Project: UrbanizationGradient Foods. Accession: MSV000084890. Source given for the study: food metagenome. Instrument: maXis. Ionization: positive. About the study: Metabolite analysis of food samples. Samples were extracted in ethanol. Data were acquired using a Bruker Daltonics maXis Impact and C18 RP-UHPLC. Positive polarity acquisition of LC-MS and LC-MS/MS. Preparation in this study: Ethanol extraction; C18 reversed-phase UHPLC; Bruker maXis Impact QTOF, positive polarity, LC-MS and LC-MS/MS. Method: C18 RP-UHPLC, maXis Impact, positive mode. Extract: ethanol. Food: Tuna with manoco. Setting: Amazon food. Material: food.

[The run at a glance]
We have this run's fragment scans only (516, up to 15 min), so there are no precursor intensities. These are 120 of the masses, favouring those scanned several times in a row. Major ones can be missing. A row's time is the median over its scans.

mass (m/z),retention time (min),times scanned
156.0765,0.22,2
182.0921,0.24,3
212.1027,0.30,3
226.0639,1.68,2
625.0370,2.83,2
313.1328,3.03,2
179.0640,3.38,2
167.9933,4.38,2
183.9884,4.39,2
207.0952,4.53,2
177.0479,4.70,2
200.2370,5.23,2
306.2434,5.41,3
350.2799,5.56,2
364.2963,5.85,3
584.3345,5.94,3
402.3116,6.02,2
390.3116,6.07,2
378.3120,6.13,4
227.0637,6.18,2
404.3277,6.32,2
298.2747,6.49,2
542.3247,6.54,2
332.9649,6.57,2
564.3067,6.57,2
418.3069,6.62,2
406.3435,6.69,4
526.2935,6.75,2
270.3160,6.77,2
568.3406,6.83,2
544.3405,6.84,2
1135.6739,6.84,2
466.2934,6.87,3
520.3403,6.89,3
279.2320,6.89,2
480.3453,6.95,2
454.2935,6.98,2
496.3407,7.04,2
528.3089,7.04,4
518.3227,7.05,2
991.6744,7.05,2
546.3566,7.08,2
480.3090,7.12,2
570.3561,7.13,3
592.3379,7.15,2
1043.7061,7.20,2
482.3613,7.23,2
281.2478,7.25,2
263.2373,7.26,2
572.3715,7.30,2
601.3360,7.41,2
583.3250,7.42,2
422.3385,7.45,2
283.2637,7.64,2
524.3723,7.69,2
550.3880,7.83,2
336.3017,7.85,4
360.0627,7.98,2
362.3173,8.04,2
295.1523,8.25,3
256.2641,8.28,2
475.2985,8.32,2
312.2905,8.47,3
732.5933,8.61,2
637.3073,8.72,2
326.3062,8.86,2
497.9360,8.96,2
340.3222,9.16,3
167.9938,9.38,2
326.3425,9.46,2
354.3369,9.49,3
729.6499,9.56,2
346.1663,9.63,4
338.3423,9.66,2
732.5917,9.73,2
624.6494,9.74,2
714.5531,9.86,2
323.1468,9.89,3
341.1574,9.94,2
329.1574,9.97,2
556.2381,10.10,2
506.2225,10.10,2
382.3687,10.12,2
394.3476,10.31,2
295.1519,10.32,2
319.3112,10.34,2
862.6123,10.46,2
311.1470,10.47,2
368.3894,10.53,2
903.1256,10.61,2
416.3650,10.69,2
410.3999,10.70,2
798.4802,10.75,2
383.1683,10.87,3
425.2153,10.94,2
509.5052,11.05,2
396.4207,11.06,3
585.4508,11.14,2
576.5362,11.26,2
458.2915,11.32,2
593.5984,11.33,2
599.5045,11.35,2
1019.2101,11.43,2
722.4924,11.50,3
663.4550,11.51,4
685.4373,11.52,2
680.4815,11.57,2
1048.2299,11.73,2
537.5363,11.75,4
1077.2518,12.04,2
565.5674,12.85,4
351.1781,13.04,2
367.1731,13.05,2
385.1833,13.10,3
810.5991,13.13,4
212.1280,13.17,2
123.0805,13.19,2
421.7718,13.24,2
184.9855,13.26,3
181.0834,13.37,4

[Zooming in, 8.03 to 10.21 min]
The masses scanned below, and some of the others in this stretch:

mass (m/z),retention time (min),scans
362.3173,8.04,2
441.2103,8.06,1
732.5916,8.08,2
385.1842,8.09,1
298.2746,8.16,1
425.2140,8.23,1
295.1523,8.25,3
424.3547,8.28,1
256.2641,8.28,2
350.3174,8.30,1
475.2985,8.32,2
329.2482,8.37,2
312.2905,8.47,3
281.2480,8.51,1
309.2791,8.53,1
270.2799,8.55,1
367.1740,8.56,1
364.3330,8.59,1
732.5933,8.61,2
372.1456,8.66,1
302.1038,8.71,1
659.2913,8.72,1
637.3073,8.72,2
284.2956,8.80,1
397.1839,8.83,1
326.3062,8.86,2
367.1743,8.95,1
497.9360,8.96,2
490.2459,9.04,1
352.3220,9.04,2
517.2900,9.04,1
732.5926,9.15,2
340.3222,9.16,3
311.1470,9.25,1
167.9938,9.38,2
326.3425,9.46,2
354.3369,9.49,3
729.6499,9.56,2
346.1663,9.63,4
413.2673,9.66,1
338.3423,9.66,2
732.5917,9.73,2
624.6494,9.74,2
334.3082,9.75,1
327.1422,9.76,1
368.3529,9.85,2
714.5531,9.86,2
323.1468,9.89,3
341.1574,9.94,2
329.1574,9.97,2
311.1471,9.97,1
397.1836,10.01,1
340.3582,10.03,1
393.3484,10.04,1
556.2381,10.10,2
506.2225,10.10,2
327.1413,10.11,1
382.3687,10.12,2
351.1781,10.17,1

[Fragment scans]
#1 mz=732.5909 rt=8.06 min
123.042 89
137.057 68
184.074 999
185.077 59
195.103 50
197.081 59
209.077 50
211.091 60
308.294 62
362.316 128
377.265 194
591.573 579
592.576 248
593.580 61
Precursor ion composition C41H83NO7P+; no structure assigned.
Assigned peaks: 184.074 = C5H15NO4P+; 197.081 = C10H13O4+; 308.294 = C20H38NO+; 591.573 = C39H75O3+

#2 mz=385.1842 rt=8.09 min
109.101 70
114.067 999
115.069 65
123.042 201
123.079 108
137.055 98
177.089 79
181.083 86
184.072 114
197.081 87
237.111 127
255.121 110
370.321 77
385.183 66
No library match. No formula scored well. Fragments with one fitting formula: 109.101 C8H13+.

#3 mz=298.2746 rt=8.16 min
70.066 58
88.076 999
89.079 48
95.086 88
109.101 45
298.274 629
C18H36NO2+; most likely C18H35NO2 as [M+H]+. No structure assigned.
Assigned peaks: 70.066 = C4H8N+; 88.076 = C4H10NO+; 95.086 = C7H11+; 109.101 = C8H13+; 298.274 = precursor
Ranked candidates for C18H35NO2 [M+H]+: 1-morpholin-4-yltetradecan-1-one, CCCCCCCCCCCCCC(=O)N1CCOCC1: 36%; something else: 64%

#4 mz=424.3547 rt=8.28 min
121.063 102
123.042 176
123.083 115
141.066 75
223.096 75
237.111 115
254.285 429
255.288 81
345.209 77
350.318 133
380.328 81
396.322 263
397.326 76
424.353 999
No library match. No formula scored well. Neutral losses: C2H4 to 396.322. Fragments with one fitting formula: 141.066 C6H9N2O2+.

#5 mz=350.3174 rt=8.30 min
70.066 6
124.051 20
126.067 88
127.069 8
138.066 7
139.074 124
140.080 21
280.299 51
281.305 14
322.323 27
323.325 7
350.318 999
C21H40N3O+; most likely C21H39N3O as [M+H]+. No structure assigned.
Assigned peaks: 70.066 = C4H8N+; 124.051 = C5H6N3O+; 126.067 = C5H8N3O+; 138.066 = C6H8N3O+; 139.074 = C6H9N3O+•; 280.299 = C19H38N+ (C2H2N2O lost); 322.323 = C20H40N3+ (CO lost); 350.318 = precursor

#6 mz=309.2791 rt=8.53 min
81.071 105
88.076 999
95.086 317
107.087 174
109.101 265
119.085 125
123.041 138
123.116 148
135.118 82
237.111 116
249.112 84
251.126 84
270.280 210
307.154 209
Ion formula C20H37O2+; adduct and structure open. Some main peaks are unassigned, so the spectrum may be mixed.

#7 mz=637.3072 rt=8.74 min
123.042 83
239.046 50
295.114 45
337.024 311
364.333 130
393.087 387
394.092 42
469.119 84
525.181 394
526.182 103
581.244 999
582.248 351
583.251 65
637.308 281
Tentative composition C33H51O8P2+.
Assigned peaks: 239.046 = C11H12O4P+; 337.024 = C11H15O8P2+; 393.087 = C15H23O8P2+; 469.119 = C21H27O8P2+; 525.181 = C25H35O8P2+; 581.244 = C29H43O8P2+ (C4H8 lost); 637.308 = precursor
Ranked candidates for C33H50O8P2 [M+H]+: CC(C)(C)c1ccc(OP2(=O)OCC3(CO2)COP(=O)(Oc2ccc(C(C)(C)C)cc2C(C)(C)C)OC3)c(C(C)(C)C)c1: 47%; something else: 53%

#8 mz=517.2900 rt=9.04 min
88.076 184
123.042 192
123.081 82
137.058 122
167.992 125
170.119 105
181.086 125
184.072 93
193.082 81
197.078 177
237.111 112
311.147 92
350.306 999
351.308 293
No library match. No formula scored well. Fragments with one fitting formula: 123.081 C8H11O+, 88.076 C4H10NO+.

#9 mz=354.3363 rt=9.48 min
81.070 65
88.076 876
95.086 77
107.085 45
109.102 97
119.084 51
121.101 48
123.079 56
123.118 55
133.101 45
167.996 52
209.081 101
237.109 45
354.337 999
C22H44NO2+; most likely C22H43NO2 as [M+H]+. No structure assigned. This scan alone may not settle the call.
Assigned peaks: 81.070 = C6H9+; 88.076 = C4H10NO+; 95.086 = C7H11+; 109.102 = C8H13+; 121.101 = C9H13+; 133.101 = C10H13+; 354.337 = precursor

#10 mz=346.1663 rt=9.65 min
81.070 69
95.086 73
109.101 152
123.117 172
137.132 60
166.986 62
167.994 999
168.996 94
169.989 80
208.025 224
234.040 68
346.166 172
Tentative composition C19H24NO5+. This spectrum alone may not be enough to confirm it.
Assigned peaks: 81.070 = C6H9+; 95.086 = C7H11+; 109.101 = C8H13+; 123.117 = C9H15+; 137.132 = C10H17+; 208.025 = C9H6NO5+; 234.040 = C11H8NO5+; 346.166 = precursor

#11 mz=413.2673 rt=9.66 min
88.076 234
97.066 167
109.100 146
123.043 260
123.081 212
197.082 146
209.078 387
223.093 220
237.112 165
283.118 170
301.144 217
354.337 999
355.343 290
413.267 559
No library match. No formula scored well. Fragments with one fitting formula: 123.081 C8H11O+, 109.100 C8H13+, 88.076 C4H10NO+.

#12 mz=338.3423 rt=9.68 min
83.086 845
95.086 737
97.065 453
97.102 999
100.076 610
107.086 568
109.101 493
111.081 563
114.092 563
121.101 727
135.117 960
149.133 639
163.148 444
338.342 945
C22H44NO+; most likely C22H43NO as [M+H]+. No structure assigned.
Assigned peaks: 83.086 = C6H11+; 95.086 = C7H11+; 97.065 = C6H9O+; 97.102 = C7H13+; 100.076 = C5H10NO+; 107.086 = C8H11+; 109.101 = C8H13+; 111.081 = C7H11O+; 114.092 = C6H12NO+; 121.101 = C9H13+; 135.117 = C10H15+; 149.133 = C11H17+; 163.148 = C12H19+; 338.342 = precursor

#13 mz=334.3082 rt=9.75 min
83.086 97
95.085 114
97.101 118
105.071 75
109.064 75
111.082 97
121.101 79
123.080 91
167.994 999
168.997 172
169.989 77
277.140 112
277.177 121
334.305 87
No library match. No formula scored well. Fragments with one fitting formula: 121.101 C9H13+, 97.101 C7H13+, 95.085 C7H11+, 83.086 C6H11+.

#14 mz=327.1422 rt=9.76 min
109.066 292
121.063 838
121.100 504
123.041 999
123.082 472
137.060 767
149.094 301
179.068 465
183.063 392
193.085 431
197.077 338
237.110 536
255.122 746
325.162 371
Tentative composition C14H24NaO7+. This spectrum alone may not be enough to confirm it.
Assigned peaks: 121.063 = C6H10NaO+; 137.060 = C8H9O2+; 149.094 = C8H14NaO+; 179.068 = C8H12NaO3+; 183.063 = C7H12NaO4+; 237.110 = C11H18NaO4+ (C3H6O3 lost); 255.122 = C13H19O5+

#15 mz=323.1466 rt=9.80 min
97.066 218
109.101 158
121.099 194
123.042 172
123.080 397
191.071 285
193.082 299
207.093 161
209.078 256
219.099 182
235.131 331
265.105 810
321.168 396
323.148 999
Tentative composition C15H24NaO6+. This scan alone may not settle the call.
Assigned peaks: 97.066 = C6H9O+; 109.101 = C8H13+; 123.080 = C8H11O+; 209.078 = C9H14NaO4+; 219.099 = C11H16NaO3+; 235.131 = C12H20NaO3+ (C3H4O3 lost); 265.105 = C12H18NaO5+ (C3H6O lost); 323.148 = precursor

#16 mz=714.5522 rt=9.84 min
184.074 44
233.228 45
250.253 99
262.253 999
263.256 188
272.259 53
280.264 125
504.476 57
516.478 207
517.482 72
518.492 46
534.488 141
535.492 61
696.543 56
A weak lead: HexCer 34:2;O3, C40H75NO9, [M+H]+.
Assigned peaks: 233.228 = C17H29+; 250.253 = C17H32N+; 262.253 = C18H32N+; 272.259 = C16H34NO2+; 280.264 = C18H34NO+; 504.476 = C33H62NO2+; 516.478 = C34H62NO2+; 518.492 = C34H64NO2+; 534.488 = C34H64NO3+; 696.543 = C40H74NO8+ (H2O lost)

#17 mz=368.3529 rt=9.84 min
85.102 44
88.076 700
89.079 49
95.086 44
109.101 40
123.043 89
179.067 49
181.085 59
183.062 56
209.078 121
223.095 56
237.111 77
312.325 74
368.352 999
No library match. Ranked ion formulas (unconfirmed): C23H46NO2+, score 0.43. Fragments with one fitting formula: 109.101 C8H13+, 88.076 C4H10NO+, 85.102 C6H13+.

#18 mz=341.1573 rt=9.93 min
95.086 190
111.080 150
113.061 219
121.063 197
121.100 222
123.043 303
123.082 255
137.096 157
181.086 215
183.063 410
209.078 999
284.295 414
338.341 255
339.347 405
Tentative composition C15H26NaO7+. Another ion of the same compound would help confirm this.
Assigned peaks: 95.086 = C7H11+; 111.080 = C7H11O+; 113.061 = C6H9O2+; 121.063 = C6H10NaO+; 137.096 = C9H13O+; 181.086 = C10H13O3+; 183.063 = C7H12NaO4+; 209.078 = C9H14NaO4+

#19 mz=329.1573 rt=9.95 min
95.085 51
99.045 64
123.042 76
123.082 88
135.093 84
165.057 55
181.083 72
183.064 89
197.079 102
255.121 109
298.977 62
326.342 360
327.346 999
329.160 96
Tentative composition C14H26NaO7+. Another ion of the same compound would help confirm this. Some main peaks are unassigned, so the spectrum may be mixed.

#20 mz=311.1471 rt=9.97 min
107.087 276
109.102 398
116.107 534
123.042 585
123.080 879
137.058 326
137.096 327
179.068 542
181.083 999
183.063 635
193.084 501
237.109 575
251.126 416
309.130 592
Tentative composition C14H24NaO6+. This scan alone may not settle the call.
Assigned peaks: 109.102 = C8H13+; 123.080 = C8H11O+; 137.058 = C6H10NaO2+; 137.096 = C9H13O+; 179.068 = C8H12NaO3+; 181.083 = C8H14NaO3+; 183.063 = C7H12NaO4+; 193.084 = C9H14NaO3+; 237.109 = C11H18NaO4+ (C3H6O2 lost); 251.126 = C12H20NaO4+ (C2H4O2 lost)

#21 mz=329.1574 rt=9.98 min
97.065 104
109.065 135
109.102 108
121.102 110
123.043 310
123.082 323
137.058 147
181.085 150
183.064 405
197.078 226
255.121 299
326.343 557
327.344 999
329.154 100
Tentative composition C14H26NaO7+. Another ion of the same compound would help confirm this.

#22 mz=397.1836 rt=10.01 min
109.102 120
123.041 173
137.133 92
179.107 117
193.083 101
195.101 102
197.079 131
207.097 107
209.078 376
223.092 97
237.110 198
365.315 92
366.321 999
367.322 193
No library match. No formula scored well. Fragments with one fitting formula: 109.102 C8H13+.

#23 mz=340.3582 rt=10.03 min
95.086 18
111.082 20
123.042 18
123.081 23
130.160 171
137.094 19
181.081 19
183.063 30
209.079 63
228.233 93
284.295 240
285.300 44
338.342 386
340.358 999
C22H46NO+; most likely C22H45NO as [M+H]+. No structure assigned. Likely class: Fatty Acyls.
Assigned peaks: 95.086 = C7H11+; 130.160 = C8H20N+; 228.233 = C14H30NO+; 284.295 = C18H38NO+ (C4H8 lost); 340.358 = precursor
Ranked candidates for C22H45NO [M+H]+: N,N-dibutyltetradecanamide, CCCCCCCCCCCCCC(=O)N(CCCC)CCCC: 18%; something else: 82%

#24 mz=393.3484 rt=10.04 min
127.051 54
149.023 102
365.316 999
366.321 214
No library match. Ranked ion formulas (unconfirmed): C24H45N2O2+, score 0.42. Neutral losses: C2H4 to 365.316.

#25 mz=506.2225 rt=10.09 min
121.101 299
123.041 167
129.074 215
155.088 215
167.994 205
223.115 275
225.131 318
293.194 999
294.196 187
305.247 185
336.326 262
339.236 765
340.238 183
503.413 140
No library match. No formula scored well. Fragments with one fitting formula: 121.101 C9H13+.

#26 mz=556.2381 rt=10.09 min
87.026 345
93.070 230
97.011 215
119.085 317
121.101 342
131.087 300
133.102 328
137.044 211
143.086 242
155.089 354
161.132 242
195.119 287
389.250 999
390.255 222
Tentative composition C26H38NO12+. This spectrum alone may not be enough to confirm it.

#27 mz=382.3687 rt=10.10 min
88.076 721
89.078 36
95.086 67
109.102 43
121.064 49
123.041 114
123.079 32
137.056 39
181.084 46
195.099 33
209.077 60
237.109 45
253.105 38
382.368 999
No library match. Ranked ion formulas (unconfirmed): C24H48NO2+, score 0.47. Fragments with one fitting formula: 109.102 C8H13+, 95.086 C7H11+, 88.076 C4H10NO+.

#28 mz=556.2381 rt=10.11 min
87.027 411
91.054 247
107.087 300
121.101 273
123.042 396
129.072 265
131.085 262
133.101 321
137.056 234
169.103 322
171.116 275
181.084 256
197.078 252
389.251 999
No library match. No formula scored well. Fragments with one fitting formula: 133.101 C10H13+, 131.085 C10H11+, 121.101 C9H13+, 91.054 C7H7+. Commonly read as 91.054 (benzyl or tropylium), though other structures fit.

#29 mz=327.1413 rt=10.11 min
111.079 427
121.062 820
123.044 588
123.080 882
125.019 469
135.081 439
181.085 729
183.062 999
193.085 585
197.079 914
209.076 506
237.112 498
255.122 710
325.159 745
Tentative composition C14H24NaO7+. This spectrum alone may not be enough to confirm it.
Assigned peaks: 111.079 = C5H12NaO+; 121.062 = C6H10NaO+; 123.080 = C8H11O+; 135.081 = C9H11O+; 183.062 = C7H12NaO4+; 193.085 = C11H13O3+; 197.079 = C8H14NaO4+; 237.112 = C13H17O4+; 255.122 = C13H19O5+

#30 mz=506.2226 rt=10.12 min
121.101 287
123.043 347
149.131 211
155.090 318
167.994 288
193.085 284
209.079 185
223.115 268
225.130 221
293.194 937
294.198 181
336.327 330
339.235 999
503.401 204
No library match. No formula scored well. Fragments with one fitting formula: 121.101 C9H13+.

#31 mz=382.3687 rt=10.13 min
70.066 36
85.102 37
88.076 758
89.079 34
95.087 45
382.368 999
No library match. Ranked ion formulas (unconfirmed): C24H48NO2+, score 0.81. The first would be C24H47NO2 as [M+H]+. If C24H48NO2+: peaks explained: 88.076 C4H10NO+, 85.102 C6H13+.

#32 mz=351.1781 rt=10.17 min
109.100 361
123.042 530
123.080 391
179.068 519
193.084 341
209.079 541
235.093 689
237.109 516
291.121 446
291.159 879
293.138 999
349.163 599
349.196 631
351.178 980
Tentative composition C17H28NaO6+. This spectrum alone may not be enough to confirm it.
Assigned peaks: 123.080 = C8H11O+; 179.068 = C8H12NaO3+; 193.084 = C9H14NaO3+; 209.079 = C9H14NaO4+; 237.109 = C11H18NaO4+; 291.121 = C14H20NaO5+ (C3H8O lost); 291.159 = C17H23O4+; 351.178 = precursor

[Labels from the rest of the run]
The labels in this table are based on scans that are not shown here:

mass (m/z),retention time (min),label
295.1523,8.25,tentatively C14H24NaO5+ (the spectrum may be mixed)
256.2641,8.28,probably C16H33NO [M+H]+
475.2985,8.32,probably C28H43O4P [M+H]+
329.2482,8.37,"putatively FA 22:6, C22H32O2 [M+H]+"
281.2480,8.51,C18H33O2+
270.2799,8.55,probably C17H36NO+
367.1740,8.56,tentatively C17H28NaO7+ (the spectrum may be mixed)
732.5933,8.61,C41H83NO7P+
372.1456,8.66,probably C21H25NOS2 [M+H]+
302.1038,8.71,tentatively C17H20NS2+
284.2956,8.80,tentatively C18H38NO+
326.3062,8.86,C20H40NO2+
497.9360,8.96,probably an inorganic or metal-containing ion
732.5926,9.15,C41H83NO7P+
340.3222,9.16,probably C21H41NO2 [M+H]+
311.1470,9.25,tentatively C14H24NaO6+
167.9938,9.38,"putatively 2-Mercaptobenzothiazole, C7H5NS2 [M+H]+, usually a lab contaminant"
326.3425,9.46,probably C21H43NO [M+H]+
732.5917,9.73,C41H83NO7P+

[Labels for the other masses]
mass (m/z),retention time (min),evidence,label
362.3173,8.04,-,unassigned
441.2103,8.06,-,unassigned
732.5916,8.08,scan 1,C41H83NO7P+
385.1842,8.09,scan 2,unassigned
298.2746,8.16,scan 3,probably C18H35NO2 [M+H]+
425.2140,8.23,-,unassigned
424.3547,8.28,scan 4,unassigned
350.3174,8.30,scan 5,probably C21H39N3O [M+H]+
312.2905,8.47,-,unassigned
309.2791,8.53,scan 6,probably C20H37O2+ (the spectrum may be mixed)
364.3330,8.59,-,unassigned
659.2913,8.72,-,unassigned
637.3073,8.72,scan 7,tentatively C33H51O8P2+
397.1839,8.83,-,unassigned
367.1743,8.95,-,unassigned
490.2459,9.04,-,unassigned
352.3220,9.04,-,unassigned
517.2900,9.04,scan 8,unassigned
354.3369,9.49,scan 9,probably C22H43NO2 [M+H]+
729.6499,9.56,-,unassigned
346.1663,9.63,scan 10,tentatively C19H24NO5+
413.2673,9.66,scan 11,unassigned
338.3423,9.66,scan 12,probably C22H43NO [M+H]+
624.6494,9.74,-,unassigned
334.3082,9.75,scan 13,unassigned
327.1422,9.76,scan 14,tentatively C14H24NaO7+
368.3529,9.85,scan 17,unassigned
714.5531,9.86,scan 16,"tentatively HexCer 34:2;O3, C40H75NO9 [M+H]+"
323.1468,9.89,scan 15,tentatively C15H24NaO6+
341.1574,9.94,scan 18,tentatively C15H26NaO7+
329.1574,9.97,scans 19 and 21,tentatively C14H26NaO7+ (the spectrum may be mixed)
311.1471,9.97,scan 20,tentatively C14H24NaO6+
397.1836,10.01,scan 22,unassigned
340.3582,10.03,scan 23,probably C22H45NO [M+H]+
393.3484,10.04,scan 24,unassigned
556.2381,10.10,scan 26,tentatively C26H38NO12+
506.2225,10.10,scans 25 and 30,unassigned
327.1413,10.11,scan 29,tentatively C14H24NaO7+
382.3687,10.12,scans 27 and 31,unassigned
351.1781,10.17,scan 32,tentatively C17H28NaO6+